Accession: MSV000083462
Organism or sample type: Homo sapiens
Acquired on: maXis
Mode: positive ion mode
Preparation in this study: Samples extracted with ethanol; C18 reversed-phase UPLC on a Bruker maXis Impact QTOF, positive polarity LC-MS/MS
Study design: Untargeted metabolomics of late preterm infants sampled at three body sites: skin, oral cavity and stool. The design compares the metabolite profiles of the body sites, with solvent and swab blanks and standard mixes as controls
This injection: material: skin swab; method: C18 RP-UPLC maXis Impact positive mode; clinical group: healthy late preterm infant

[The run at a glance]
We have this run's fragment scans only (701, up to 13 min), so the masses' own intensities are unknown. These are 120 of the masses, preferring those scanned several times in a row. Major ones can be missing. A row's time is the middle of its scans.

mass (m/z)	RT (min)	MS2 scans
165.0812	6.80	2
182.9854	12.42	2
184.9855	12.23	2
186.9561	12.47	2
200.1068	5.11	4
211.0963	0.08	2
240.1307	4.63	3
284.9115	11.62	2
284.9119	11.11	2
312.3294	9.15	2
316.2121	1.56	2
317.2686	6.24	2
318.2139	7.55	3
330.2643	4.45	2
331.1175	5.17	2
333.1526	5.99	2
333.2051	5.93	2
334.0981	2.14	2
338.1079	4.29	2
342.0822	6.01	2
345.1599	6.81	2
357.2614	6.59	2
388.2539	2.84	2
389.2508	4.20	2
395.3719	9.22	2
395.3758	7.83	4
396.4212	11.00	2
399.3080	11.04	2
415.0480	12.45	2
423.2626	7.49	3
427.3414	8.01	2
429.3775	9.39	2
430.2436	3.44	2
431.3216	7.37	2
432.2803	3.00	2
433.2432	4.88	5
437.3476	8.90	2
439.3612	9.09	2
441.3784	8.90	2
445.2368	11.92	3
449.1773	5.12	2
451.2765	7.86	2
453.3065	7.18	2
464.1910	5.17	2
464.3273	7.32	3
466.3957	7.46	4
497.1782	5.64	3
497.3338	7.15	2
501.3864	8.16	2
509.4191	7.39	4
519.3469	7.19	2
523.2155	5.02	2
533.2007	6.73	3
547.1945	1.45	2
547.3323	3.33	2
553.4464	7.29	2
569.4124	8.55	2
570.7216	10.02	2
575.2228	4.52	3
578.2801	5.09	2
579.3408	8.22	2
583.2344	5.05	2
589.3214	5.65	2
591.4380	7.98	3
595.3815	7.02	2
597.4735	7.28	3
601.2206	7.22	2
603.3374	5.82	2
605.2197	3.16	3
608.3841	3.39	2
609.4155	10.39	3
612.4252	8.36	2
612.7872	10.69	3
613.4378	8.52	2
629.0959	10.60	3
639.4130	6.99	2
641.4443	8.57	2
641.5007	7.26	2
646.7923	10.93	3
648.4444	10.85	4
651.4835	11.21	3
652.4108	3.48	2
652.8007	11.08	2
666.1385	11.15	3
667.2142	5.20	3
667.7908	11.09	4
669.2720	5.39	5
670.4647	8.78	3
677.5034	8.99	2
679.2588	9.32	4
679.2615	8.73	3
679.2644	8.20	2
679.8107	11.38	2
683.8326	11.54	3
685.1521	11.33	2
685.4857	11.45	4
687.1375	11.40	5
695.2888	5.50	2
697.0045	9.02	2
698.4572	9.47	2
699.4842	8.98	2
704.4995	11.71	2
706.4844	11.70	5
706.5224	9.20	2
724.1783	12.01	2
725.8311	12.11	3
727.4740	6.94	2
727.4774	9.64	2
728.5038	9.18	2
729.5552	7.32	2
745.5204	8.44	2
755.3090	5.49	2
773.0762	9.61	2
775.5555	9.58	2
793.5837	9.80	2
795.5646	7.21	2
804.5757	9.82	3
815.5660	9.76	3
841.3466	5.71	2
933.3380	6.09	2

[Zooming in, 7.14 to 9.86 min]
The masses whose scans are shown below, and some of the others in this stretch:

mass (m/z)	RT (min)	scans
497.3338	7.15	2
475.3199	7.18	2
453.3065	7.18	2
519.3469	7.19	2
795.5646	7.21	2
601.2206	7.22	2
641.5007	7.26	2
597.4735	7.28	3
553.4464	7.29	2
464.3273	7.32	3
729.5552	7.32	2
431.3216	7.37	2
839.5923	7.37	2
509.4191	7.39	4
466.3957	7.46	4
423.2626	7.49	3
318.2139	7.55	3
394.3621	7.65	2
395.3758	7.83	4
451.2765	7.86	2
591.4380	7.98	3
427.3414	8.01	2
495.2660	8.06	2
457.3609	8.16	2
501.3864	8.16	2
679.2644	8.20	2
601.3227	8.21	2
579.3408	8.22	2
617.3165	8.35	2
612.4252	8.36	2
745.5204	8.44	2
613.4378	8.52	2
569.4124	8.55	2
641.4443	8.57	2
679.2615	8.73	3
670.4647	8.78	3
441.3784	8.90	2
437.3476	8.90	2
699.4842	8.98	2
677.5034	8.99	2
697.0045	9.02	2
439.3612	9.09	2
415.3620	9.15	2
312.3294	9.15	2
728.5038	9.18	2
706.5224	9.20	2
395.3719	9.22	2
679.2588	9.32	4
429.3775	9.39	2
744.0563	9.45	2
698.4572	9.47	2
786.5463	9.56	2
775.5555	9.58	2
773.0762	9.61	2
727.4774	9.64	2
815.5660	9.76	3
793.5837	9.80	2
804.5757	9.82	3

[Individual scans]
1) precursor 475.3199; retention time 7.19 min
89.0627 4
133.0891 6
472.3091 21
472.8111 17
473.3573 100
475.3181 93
Tentative composition C27H43N2O5+. This spectrum alone may not be enough to confirm it. Much of the strong signal is not assigned to this ion.

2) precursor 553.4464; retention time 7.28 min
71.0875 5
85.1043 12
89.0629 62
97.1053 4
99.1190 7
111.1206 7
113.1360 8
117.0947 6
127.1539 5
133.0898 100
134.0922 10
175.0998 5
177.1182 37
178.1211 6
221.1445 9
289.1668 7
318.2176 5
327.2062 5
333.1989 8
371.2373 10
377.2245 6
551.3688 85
Tentative composition C28H61N2O8+. This ion alone may not settle the call. Much of the strong signal is not assigned to this ion.

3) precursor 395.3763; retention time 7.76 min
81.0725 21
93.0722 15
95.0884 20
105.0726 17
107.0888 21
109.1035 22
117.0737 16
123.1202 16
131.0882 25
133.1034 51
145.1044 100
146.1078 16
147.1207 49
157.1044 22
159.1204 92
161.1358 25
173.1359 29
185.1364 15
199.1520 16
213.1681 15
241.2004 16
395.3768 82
No formula scored well. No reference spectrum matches.

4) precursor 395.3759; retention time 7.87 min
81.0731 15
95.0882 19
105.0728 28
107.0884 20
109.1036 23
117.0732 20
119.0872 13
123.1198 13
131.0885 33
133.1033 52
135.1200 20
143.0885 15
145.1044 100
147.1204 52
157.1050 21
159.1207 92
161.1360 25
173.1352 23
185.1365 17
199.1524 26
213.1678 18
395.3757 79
No formula scored well. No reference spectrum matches.

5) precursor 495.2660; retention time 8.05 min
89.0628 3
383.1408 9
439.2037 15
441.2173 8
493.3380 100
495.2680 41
Composition C30H40O4P+; not identified further. This scan alone may not settle the call. Much of the strong signal is not assigned to this ion.

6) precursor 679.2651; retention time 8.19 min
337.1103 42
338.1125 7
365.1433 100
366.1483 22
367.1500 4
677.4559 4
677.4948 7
Ranked ion formulas (unconfirmed): C33H43O15+ 0.14. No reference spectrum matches.

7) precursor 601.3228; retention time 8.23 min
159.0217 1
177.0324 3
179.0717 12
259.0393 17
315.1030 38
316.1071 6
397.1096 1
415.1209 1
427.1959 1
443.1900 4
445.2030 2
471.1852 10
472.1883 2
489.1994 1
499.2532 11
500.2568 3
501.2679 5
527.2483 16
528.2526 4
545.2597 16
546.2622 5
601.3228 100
Precursor loses C4H8 to 545.2597. Ranked ion formulas (unconfirmed): C30H49O12+ 0.27. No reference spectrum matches.

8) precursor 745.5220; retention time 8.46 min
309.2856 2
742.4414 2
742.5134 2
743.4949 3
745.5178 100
Tentative composition C38H79KN2O7P+. This ion alone may not settle the call.

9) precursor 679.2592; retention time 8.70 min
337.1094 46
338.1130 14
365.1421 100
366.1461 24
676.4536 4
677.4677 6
Ranked ion formulas (unconfirmed): C33H43O15+ 0.41; C31H44NaO15+ 0.13. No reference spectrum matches.

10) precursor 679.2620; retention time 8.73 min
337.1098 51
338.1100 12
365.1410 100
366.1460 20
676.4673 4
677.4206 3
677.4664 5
Ranked ion formulas (unconfirmed): C33H43O15+ 0.33. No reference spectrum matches.

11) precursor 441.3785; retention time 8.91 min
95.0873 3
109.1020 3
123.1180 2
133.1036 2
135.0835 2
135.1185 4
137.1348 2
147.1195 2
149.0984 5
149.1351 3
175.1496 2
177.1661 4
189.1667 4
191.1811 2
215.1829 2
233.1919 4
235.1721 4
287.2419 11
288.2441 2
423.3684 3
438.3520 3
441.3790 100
Tentative composition C30H49O2+. This scan alone may not settle the call.

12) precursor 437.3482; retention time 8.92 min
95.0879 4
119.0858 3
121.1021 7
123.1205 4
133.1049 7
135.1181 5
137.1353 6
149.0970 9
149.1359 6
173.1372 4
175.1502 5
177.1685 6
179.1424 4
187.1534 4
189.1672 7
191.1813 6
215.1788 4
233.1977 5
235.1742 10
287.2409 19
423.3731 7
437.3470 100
Small ions: 135.1181 C10H15+, 121.1021 C9H13+. No formula scored well. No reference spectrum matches.

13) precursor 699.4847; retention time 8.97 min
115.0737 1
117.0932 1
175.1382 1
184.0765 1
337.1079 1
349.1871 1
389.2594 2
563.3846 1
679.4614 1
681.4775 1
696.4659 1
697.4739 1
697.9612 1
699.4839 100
Tentative composition C38H69NO8P+. The selected precursor is its M+1 isotope peak.

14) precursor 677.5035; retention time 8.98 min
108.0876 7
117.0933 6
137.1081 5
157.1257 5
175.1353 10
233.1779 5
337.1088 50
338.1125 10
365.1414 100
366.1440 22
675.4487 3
Tentative composition C37H70N2NaO7+. This scan alone may not settle the call.

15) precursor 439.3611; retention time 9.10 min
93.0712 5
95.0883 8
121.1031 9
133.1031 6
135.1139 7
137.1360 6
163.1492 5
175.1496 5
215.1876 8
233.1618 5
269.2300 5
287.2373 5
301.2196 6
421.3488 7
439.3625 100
Tentative composition C30H47O2+. Confidence 0.61.
Possible structures for C30H46O2 [M+H]+ (probability):
- 0.16 CC(C)C1=C2CCC3(C)C(CCC4C5C6(CCC5(C(C)C)OC6=O)CCC43C)C2(C)CC1
- 0.04 CC(C)C1=C2CCC3(C)C(CCC4C5C6(CCC(C)C5(C)OC6=O)CCC43C)C2(C)CC1
- 0.80 other
Peaks:
- 439.3625 = C30H47O2+ precursor
- 421.3488 = C30H45O+ (H2O lost)
- 301.2196 = C20H29O2+
- 287.2373 = C20H31O+
- 269.2300 = C20H29+
- 175.1496 = C13H19+
- 163.1492 = C12H19+
- 133.1031 = C10H13+
- 121.1031 = C9H13+
- 93.0712 = C7H9+

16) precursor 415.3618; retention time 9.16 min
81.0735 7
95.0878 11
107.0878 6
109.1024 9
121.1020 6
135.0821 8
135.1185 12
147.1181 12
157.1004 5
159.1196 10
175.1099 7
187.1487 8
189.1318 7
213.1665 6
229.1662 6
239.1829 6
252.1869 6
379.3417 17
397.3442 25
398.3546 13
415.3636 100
Precursor loses 2 H2O to 379.3417. Small ions: 135.1185 C10H15+, 121.1020 C9H13+, 109.1024 C8H13+. No formula scored well. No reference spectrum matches.

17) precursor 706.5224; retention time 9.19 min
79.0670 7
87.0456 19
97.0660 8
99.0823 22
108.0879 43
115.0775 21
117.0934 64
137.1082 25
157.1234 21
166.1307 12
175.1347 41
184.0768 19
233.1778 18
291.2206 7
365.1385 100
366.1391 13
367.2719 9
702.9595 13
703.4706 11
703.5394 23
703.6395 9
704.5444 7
Tentative composition C41H73NO6P+. This ion alone may not settle the call.

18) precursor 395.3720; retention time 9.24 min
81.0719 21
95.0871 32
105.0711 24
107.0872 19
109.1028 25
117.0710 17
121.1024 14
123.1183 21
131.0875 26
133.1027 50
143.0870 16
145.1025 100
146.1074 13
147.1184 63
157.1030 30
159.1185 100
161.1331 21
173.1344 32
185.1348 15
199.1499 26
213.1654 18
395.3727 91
Tentative composition C29H47+. Confidence 0.85. Likely class: Steroids and steroid derivatives. This scan alone may not settle the call.
Possible structures (probability):
- 0.15 Ikshusterol, CCC(CCC(C)C1CCC2C3C(O)C=C4CC(O)CCC4(C)C3CCC12C)C(C)C as [M+H-2H2O]+
- 0.04 Stigmast-4-ene-3,6-diol, CCC(CCC(C)C1CCC2C3CC(O)C4=CC(O)CCC4(C)C3CCC12C)C(C)C as [M+H-2H2O]+
- 0.03 CCC(CCC(C)C1CCC2C3C=CC4=CC=CCC4(C)C3CCC12C)C(C)C as [M+H]+
- 0.78 other
Peaks:
- 395.3727 = C29H47+ precursor
- 213.1654 = C16H21+
- 199.1499 = C15H19+
- 185.1348 = C14H17+
- 173.1344 = C13H17+
- 161.1331 = C12H17+
- 159.1185 = C12H15+
- 157.1030 = C12H13+
- 147.1184 = C11H15+
- 145.1025 = C11H13+
- 143.0870 = C11H11+
- 133.1027 = C10H13+
- 131.0875 = C10H11+
- 123.1183 = C9H15+
- 121.1024 = C9H13+
- 117.0710 = C9H9+
- 109.1028 = C8H13+
- 107.0872 = C8H11+
- 105.0711 = C8H9+
- 95.0871 = C7H11+
- 81.0719 = C6H9+

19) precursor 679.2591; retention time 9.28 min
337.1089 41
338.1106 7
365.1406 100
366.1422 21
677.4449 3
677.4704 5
Ranked ion formulas (unconfirmed): C33H43O15+ 0.50; C31H44NaO15+ 0.13. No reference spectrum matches.

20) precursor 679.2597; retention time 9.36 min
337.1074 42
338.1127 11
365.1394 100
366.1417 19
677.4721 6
Ranked ion formulas (unconfirmed): C33H43O15+ 0.45. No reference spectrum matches.

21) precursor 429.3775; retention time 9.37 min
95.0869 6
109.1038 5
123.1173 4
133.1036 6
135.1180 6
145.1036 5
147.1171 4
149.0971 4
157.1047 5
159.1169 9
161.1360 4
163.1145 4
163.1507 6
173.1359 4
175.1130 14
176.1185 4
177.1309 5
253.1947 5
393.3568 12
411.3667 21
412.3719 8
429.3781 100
[M+H]+ of C29H48O2; a weak lead is CCC(CCC(C)C1CCC2C3C(=O)C=C4CC(O)CCC4(C)C3CCC12C)C(C)C or something close to it. Confidence 0.50.
Possible structures for C29H48O2 [M+H]+ (probability):
- 0.24 CCC(CCC(C)C1CCC2C3C(=O)C=C4CC(O)CCC4(C)C3CCC12C)C(C)C
- 0.10 6alpha-hydroxystigmast-4-en-3-one, CCC(CCC(C)C1CCC2C3CC(O)C4=CC(=O)CCC4(C)C3CCC12C)C(C)C
- 0.05 CCC(CCC(C)C1CCC2C3C(C=O)=C4CC(O)CCC4(C)C3CCC12C)C(C)C
- 0.61 other
Peaks:
- 429.3781 = C29H49O2+ precursor
- 411.3667 = C29H47O+ (H2O lost)
- 393.3568 = C29H45+ (2 H2O lost)
- 175.1130 = C12H15O+
- 159.1169 = C12H15+
- 149.0971 = C10H13O+
- 147.1171 = C11H15+
- 135.1180 = C10H15+
- 123.1173 = C9H15+
- 95.0869 = C7H11+

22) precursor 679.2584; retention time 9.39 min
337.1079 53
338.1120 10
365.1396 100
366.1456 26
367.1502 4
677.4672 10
Ranked ion formulas (unconfirmed): C33H43O15+ 0.35; C31H44NaO15+ 0.14. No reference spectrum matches.

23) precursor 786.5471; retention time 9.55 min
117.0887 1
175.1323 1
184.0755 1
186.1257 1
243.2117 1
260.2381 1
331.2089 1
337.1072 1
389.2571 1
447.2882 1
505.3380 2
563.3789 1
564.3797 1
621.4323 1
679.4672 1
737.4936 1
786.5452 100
Tentative composition C44H78NNaO7P+. This ion alone may not settle the call. Confidence 0.64.
Peaks:
- 786.5452 = C44H78NNaO7P+ precursor
- 186.1257 = C11H17NNa+
- 175.1323 = C9H19O3+

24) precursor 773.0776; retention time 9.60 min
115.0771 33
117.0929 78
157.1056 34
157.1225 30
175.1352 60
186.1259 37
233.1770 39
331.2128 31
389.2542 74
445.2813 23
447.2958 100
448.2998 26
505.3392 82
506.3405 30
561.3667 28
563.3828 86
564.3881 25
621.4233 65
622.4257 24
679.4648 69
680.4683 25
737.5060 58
Small ions: 117.0929 C6H13O2+. No formula scored well. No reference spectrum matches.

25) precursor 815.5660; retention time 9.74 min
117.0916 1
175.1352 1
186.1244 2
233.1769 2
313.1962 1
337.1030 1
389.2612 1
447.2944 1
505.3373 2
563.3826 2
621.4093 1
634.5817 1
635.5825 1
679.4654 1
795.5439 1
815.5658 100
Tentative composition C46H81NaO8P+. This ion alone may not settle the call. Confidence 0.61.
Peaks:
- 815.5658 = C46H81NaO8P+ precursor
- 505.3373 = C28H51NaO4P+
- 233.1769 = C12H25O4+
- 175.1352 = C9H19O3+
- 117.0916 = C6H13O2+

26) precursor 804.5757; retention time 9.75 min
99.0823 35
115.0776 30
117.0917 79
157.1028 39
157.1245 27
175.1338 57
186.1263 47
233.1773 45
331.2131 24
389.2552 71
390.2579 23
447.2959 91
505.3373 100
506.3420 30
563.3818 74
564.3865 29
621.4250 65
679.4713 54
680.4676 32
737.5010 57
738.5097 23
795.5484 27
Small ions: 157.1245 C9H17O2+, 99.0823 C6H11O+. No formula scored well. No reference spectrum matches.

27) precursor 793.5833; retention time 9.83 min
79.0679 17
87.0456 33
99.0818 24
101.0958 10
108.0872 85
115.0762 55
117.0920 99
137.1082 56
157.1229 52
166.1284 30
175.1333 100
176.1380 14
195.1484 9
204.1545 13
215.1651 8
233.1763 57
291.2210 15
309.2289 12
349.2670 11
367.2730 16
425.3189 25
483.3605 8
Small ions: 137.1082 C8H13N2+, 87.0456 C4H7O2+. No formula scored well. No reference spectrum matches.

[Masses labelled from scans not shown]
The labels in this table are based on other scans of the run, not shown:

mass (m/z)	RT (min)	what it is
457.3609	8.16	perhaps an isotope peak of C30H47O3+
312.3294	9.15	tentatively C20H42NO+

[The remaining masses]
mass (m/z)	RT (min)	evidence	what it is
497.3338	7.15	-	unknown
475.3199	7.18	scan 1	tentatively C27H43N2O5+ (the spectrum may be mixed)
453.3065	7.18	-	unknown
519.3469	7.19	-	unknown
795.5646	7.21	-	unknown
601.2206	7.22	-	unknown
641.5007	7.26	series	likely a PEG-type polymer or detergent, one of a series 44.026 Da apart in neutral mass
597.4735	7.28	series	likely a PEG-type polymer or detergent, one of a series 44.026 Da apart in neutral mass
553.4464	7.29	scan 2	tentatively C28H61N2O8+ (the spectrum may be mixed)
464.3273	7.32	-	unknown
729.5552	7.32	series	likely a PEG-type polymer or detergent, one of a series 44.026 Da apart in neutral mass
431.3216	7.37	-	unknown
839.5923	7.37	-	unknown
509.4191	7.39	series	likely a PEG-type polymer or detergent, one of a series 44.026 Da apart in neutral mass
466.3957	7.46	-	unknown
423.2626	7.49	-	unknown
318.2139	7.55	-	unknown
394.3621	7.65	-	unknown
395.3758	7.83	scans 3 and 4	unknown
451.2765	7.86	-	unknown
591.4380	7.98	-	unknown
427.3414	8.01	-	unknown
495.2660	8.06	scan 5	probably C30H40O4P+ (the spectrum may be mixed)
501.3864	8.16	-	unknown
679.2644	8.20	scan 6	unknown
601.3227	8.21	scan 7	unknown
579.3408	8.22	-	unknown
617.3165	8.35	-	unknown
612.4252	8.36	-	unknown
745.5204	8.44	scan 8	tentatively C38H79KN2O7P+
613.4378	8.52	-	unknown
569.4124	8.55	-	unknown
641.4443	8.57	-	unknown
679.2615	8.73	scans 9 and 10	unknown
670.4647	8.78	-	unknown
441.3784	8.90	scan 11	tentatively C30H49O2+
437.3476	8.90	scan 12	unknown
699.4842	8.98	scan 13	perhaps an isotope peak of C38H69NO8P+
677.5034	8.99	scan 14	tentatively C37H70N2NaO7+
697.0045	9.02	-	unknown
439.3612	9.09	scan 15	tentatively C30H47O2+
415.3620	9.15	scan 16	unknown
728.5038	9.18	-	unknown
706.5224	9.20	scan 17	tentatively C41H73NO6P+
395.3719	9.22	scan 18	tentatively C29H47+
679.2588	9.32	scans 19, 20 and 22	unknown
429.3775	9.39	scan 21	tentatively CCC(CCC(C)C1CCC2C3C(=O)C=C4CC(O)CCC4(C)C3CCC12C)C(C)C or an isomer, C29H48O2 [M+H]+
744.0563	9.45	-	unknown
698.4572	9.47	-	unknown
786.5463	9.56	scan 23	tentatively C44H78NNaO7P+
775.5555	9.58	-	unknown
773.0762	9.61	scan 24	unknown
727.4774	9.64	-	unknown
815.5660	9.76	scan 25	tentatively C46H81NaO8P+
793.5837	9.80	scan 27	unknown
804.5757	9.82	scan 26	unknown